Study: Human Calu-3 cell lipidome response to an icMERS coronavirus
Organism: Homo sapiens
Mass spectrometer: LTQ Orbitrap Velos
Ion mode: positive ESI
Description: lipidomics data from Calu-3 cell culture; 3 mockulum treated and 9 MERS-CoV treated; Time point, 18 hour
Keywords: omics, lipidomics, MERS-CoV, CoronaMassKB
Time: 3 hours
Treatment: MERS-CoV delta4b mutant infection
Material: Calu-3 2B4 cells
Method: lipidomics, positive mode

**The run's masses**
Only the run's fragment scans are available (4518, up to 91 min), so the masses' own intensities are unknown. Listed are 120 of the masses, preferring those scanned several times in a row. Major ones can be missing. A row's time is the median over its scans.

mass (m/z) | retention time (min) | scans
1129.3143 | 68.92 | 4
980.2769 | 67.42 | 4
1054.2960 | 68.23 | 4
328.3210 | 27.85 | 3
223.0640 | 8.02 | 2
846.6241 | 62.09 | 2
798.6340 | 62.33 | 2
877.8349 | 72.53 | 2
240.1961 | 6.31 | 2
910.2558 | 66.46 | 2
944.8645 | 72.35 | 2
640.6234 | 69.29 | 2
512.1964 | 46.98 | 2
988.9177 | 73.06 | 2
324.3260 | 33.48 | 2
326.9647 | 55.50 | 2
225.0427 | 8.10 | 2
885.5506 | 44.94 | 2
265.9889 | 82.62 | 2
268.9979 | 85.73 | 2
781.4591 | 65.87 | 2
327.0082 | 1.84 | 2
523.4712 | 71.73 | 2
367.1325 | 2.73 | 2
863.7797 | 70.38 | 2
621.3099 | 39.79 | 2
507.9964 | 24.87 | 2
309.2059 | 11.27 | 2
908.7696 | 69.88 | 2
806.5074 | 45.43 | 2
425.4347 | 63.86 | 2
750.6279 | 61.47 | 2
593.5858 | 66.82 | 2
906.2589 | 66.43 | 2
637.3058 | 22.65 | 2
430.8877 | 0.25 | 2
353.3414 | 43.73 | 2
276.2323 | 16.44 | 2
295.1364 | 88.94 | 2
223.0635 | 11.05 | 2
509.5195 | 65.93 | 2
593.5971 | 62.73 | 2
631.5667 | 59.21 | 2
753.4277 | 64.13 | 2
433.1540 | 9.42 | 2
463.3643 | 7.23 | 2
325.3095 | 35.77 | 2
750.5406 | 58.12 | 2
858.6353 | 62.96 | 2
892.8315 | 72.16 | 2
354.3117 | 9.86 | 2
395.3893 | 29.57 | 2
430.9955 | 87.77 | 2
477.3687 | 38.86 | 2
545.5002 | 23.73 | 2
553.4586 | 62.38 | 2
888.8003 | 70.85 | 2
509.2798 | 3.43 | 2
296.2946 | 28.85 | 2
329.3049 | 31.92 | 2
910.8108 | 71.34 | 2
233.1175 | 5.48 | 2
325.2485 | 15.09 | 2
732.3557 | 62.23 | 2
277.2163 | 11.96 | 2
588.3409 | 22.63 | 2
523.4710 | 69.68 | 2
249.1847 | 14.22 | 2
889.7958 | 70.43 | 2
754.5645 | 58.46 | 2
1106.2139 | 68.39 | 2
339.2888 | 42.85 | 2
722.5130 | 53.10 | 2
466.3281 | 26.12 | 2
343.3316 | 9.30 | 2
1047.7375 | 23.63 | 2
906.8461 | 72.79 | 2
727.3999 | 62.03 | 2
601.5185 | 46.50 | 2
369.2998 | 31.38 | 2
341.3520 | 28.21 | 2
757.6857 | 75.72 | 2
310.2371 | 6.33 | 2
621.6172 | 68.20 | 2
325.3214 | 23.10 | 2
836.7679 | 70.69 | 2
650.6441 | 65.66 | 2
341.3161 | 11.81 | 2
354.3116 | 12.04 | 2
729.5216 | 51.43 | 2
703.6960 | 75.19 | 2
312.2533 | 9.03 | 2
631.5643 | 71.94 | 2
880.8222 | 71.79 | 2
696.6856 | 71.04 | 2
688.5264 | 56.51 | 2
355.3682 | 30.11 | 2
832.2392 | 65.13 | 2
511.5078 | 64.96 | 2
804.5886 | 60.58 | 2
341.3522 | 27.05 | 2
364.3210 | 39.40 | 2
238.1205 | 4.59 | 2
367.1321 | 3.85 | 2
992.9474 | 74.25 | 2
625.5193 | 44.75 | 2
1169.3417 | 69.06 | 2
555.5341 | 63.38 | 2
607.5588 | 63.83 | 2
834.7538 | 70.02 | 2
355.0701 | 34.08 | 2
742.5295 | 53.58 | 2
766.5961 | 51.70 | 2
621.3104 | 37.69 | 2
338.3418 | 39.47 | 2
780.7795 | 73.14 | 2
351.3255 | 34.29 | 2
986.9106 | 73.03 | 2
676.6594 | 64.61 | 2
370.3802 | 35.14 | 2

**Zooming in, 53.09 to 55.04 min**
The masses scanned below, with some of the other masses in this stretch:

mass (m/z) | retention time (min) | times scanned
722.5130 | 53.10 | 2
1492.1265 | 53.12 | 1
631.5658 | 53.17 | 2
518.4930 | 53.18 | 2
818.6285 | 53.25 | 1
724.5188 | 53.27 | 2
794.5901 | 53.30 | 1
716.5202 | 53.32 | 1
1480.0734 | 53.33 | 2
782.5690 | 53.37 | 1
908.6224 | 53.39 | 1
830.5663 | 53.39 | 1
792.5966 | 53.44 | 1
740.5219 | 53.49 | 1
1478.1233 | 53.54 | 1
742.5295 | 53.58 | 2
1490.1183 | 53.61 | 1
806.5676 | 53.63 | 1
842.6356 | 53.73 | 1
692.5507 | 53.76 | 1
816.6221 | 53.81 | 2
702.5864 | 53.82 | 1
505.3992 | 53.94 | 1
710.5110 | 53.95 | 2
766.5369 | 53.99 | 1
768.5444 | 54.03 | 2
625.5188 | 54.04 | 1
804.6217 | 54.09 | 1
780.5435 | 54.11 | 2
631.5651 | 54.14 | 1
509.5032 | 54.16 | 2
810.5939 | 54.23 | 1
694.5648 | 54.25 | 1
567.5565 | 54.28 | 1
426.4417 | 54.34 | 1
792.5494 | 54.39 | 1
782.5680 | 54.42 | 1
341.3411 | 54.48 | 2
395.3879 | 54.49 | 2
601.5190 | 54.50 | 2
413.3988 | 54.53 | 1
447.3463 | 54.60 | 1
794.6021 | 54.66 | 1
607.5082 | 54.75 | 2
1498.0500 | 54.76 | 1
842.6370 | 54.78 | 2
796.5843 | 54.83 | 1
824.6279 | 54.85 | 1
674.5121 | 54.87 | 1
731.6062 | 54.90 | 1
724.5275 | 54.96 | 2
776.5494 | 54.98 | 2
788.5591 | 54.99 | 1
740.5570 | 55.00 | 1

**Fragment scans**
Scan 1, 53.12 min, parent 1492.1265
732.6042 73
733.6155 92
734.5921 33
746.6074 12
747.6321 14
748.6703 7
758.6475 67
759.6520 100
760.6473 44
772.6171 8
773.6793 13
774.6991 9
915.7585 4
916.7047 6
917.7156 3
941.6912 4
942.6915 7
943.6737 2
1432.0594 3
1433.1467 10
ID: Tentative composition C82H161N2O16P2+. This ion alone may not settle the call. Much of the strong signal is not assigned to this ion.

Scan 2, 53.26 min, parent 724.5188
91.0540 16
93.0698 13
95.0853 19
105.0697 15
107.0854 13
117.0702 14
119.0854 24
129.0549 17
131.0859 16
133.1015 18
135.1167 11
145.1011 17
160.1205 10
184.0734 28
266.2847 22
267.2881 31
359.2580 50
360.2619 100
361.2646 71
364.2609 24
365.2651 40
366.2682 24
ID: Tentative composition C41H73NO7P+. What was isolated is the M+2 isotope of that ion. Confidence 0.86.

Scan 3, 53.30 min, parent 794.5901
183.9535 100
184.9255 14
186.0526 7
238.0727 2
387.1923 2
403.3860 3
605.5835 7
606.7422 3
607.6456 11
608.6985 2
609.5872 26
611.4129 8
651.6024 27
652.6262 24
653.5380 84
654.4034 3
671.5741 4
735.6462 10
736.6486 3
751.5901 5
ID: Tentative composition C42H85NO10P+. This scan alone may not settle the call.

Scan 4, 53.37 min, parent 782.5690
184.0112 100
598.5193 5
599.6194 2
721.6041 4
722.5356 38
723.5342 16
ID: Tentative composition C44H81NO8P+. This scan alone may not settle the call. Much of the strong signal is not assigned to this ion.

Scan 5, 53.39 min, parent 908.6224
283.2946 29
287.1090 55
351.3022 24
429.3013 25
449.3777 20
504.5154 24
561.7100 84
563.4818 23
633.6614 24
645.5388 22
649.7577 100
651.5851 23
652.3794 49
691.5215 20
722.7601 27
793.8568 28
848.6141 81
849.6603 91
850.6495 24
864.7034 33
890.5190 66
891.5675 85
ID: Tentative composition C47H91NO13P+. This scan alone may not settle the call.

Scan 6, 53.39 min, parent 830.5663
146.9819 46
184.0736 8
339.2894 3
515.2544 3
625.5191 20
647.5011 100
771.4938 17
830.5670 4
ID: Ion C46H82NNaO8P+, likely [M+Na]+ of C46H82NO8P; structure open. Confidence 0.78.
Annotated peaks: 146.9819 = C2H5NaO4P+; 771.4938 = C43H73NaO8P+ (C3H9N lost); 830.5670 = C46H82NNaO8P+ (precursor)

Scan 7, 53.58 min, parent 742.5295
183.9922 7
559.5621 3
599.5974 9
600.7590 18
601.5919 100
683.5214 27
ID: Tentative composition C41H75NO8P+. What was isolated is the M+2 isotope of that ion.

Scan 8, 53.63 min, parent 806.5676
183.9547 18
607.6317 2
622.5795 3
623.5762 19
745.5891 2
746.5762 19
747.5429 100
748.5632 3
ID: Tentative composition C46H81NO8P+. This scan alone may not settle the call. Much of the strong signal is not assigned to this ion.

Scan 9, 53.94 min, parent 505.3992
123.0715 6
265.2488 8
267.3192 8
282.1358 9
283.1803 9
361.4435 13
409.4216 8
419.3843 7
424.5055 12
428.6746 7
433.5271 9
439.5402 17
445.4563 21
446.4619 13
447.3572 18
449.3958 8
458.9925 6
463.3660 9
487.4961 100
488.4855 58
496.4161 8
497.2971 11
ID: Tentative composition C30H53N2O4+. This scan alone may not settle the call.

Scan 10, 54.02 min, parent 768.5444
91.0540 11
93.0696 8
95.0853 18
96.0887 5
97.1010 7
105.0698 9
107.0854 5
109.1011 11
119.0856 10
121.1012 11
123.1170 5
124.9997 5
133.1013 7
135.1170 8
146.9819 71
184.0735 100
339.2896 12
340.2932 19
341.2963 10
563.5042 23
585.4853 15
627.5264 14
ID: Tentative composition C43H77NO8P+. What was isolated is the M+2 isotope of that ion. Confidence 0.80.

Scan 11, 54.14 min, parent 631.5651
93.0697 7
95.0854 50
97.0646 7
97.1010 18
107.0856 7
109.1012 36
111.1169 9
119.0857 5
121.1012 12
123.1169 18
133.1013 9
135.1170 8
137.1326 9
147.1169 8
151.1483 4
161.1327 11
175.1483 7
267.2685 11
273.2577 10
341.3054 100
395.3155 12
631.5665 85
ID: Ion C41H75O4+, likely [M+H-H2O]+ of C41H76O5; structure open. Confidence 0.91.
Annotated peaks: 93.0697 = C7H9+; 95.0854 = C7H11+; 97.0646 = C6H9O+; 97.1010 = C7H13+; 107.0856 = C8H11+; 109.1012 = C8H13+; 111.1169 = C8H15+; 119.0857 = C9H11+; 121.1012 = C9H13+; 123.1169 = C9H15+; 133.1013 = C10H13+; 135.1170 = C10H15+; 137.1326 = C10H17+; 147.1169 = C11H15+; 151.1483 = C11H19+; 161.1327 = C12H17+; 175.1483 = C13H19+; 267.2685 = C18H35O+; 273.2577 = C20H33+; 341.3054 = C21H41O3+; 395.3155 = C24H43O4+; 631.5665 = C41H75O4+ (precursor)

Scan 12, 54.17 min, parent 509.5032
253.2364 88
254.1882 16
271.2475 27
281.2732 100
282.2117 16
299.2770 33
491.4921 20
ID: Composition C32H65N2O2+; not identified further. This scan alone may not settle the call. Much of the strong signal is not assigned to this ion.

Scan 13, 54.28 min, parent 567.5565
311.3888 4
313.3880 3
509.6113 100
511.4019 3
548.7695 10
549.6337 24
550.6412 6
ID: Likely inorganic or metal-containing ion. This scan alone may not settle the call. Confidence 0.78.

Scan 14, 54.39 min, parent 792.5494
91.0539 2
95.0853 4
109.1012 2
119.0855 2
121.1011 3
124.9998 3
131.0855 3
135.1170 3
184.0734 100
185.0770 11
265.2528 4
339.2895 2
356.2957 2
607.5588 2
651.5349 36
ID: Tentative composition C45H79NO8P+. Confidence 0.85. Class: Glycerophospholipids.
Annotated peaks: 184.0734 = C5H15NO4P+; 651.5349 = C43H71O4+

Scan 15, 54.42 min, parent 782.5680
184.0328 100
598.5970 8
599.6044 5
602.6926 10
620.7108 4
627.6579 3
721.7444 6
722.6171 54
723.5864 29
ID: Tentative composition C44H81NO8P+.

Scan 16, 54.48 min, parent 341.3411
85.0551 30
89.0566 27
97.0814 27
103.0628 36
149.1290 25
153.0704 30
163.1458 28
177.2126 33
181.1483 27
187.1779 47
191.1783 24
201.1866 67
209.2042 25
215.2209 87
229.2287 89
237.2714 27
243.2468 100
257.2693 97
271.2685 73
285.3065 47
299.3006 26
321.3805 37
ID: No confident match or formula.

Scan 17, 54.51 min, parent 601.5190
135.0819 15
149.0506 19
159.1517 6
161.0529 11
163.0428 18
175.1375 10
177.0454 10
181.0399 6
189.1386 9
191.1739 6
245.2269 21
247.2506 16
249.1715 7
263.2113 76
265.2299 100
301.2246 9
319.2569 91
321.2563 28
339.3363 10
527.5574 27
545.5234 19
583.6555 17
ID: Tentative composition C39H69O4+. This scan alone may not settle the call.

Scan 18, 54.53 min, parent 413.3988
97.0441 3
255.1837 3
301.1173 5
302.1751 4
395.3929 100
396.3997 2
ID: Tentative composition C26H53O3+.

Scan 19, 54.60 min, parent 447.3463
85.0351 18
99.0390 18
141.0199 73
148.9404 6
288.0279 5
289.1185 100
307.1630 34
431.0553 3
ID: Tentative composition C28H47O4+. This scan alone may not settle the call. Much of the strong signal is not assigned to this ion.

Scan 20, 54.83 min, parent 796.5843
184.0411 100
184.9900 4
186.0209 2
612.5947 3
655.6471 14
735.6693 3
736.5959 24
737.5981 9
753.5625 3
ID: Tentative composition C45H83NO8P+. This scan alone may not settle the call.

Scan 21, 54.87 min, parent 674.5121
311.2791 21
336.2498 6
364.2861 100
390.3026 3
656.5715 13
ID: Likely the lipid PE 32:0 (C37H74NO8P, [M+H-H2O]+). This scan alone may not settle the call. Confidence 0.70.
Annotated peaks: 364.2861 = C22H38NO3+

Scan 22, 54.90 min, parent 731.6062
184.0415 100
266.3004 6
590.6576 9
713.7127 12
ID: Tentative composition C41H84N2O6P+. This scan alone may not settle the call. Much of the strong signal is not assigned to this ion.

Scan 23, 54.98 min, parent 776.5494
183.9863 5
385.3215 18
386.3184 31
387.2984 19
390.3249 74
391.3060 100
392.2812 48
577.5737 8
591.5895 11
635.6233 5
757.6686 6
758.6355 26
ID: Tentative composition C45H77NO7P+. What was isolated is the M+2 isotope of that ion.

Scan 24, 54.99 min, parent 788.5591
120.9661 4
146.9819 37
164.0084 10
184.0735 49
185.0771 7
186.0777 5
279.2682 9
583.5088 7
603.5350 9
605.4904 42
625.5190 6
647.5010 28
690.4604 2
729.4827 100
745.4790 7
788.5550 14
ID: Likely the lipid PC O-36:5 (C44H80NO7P, [M+Na]+). Confidence 0.89.
Annotated peaks: 146.9819 = C2H5NaO4P+; 164.0084 = C2H8NNaO4P+; 279.2682 = C19H35O+; 583.5088 = C39H67O3+; 603.5350 = C39H71O4+; 729.4827 = C41H71NaO7P+ (C3H9N lost); 788.5550 = C44H80NNaO7P+ (precursor)

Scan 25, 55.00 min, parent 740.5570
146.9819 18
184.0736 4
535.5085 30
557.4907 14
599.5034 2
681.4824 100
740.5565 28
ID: Tentatively the lipid PC O-32:1 (C40H80NO7P, [M+Na]+). Confidence 0.55.
Annotated peaks: 146.9819 = C2H5NaO4P+; 535.5085 = C35H67O3+; 557.4907 = C35H66NaO3+; 681.4824 = C37H71NaO7P+ (C3H9N lost); 740.5565 = C40H80NNaO7P+ (precursor)

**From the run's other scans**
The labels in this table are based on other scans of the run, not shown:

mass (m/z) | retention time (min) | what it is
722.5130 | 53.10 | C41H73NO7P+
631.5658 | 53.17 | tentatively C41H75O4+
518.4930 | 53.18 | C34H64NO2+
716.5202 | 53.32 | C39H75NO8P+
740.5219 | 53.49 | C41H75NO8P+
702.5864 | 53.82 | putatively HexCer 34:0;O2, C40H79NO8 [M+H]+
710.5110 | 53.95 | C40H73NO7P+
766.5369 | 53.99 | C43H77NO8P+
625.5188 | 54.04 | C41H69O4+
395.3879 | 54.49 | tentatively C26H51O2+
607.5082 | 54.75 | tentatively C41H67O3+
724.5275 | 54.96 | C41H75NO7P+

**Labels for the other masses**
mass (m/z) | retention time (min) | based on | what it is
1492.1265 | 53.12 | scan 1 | tentatively C82H161N2O16P2+ (the spectrum may be mixed)
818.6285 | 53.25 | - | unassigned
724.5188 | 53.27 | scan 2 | perhaps an isotope peak of C41H73NO7P+
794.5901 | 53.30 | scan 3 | tentatively C42H85NO10P+
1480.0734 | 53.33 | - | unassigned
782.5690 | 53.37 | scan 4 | tentatively C44H81NO8P+ (the spectrum may be mixed)
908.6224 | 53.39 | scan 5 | tentatively C47H91NO13P+
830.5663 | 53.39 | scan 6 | probably C46H82NO8P [M+Na]+
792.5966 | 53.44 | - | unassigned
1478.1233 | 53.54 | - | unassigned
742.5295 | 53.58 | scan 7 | perhaps an isotope peak of C41H75NO8P+
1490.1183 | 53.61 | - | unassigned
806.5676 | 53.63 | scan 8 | tentatively C46H81NO8P+ (the spectrum may be mixed)
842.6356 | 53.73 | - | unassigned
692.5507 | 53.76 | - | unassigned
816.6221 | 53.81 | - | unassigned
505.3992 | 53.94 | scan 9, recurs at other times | tentatively C30H53N2O4+ (perhaps background, or a peak's tail)
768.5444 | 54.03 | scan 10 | perhaps an isotope peak of C43H77NO8P+
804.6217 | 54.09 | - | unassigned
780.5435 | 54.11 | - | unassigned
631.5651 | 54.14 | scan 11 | probably C41H76O5 [M+H-H2O]+
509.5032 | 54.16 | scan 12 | probably C32H65N2O2+ (the spectrum may be mixed)
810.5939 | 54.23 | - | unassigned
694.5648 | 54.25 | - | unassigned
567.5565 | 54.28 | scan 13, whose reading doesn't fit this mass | unassigned
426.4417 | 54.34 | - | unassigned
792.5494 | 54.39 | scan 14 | tentatively C45H79NO8P+
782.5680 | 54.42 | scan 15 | tentatively C44H81NO8P+
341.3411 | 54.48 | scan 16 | unassigned
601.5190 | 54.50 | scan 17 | tentatively C39H69O4+
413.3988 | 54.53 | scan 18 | tentatively C26H53O3+
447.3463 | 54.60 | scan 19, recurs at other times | tentatively C28H47O4+ (the spectrum may be mixed) (perhaps background, or a peak's tail)
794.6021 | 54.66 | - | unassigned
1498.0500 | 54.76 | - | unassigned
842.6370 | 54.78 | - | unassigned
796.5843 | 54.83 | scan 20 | tentatively C45H83NO8P+
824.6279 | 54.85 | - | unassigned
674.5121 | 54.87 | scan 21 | likely PE 32:0, C37H74NO8P [M+H-H2O]+
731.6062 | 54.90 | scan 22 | tentatively C41H84N2O6P+ (the spectrum may be mixed)
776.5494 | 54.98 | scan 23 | perhaps an isotope peak of C45H77NO7P+
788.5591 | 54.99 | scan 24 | likely PC O-36:5, C44H80NO7P [M+Na]+
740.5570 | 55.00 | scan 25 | tentatively PC O-32:1, C40H80NO7P [M+Na]+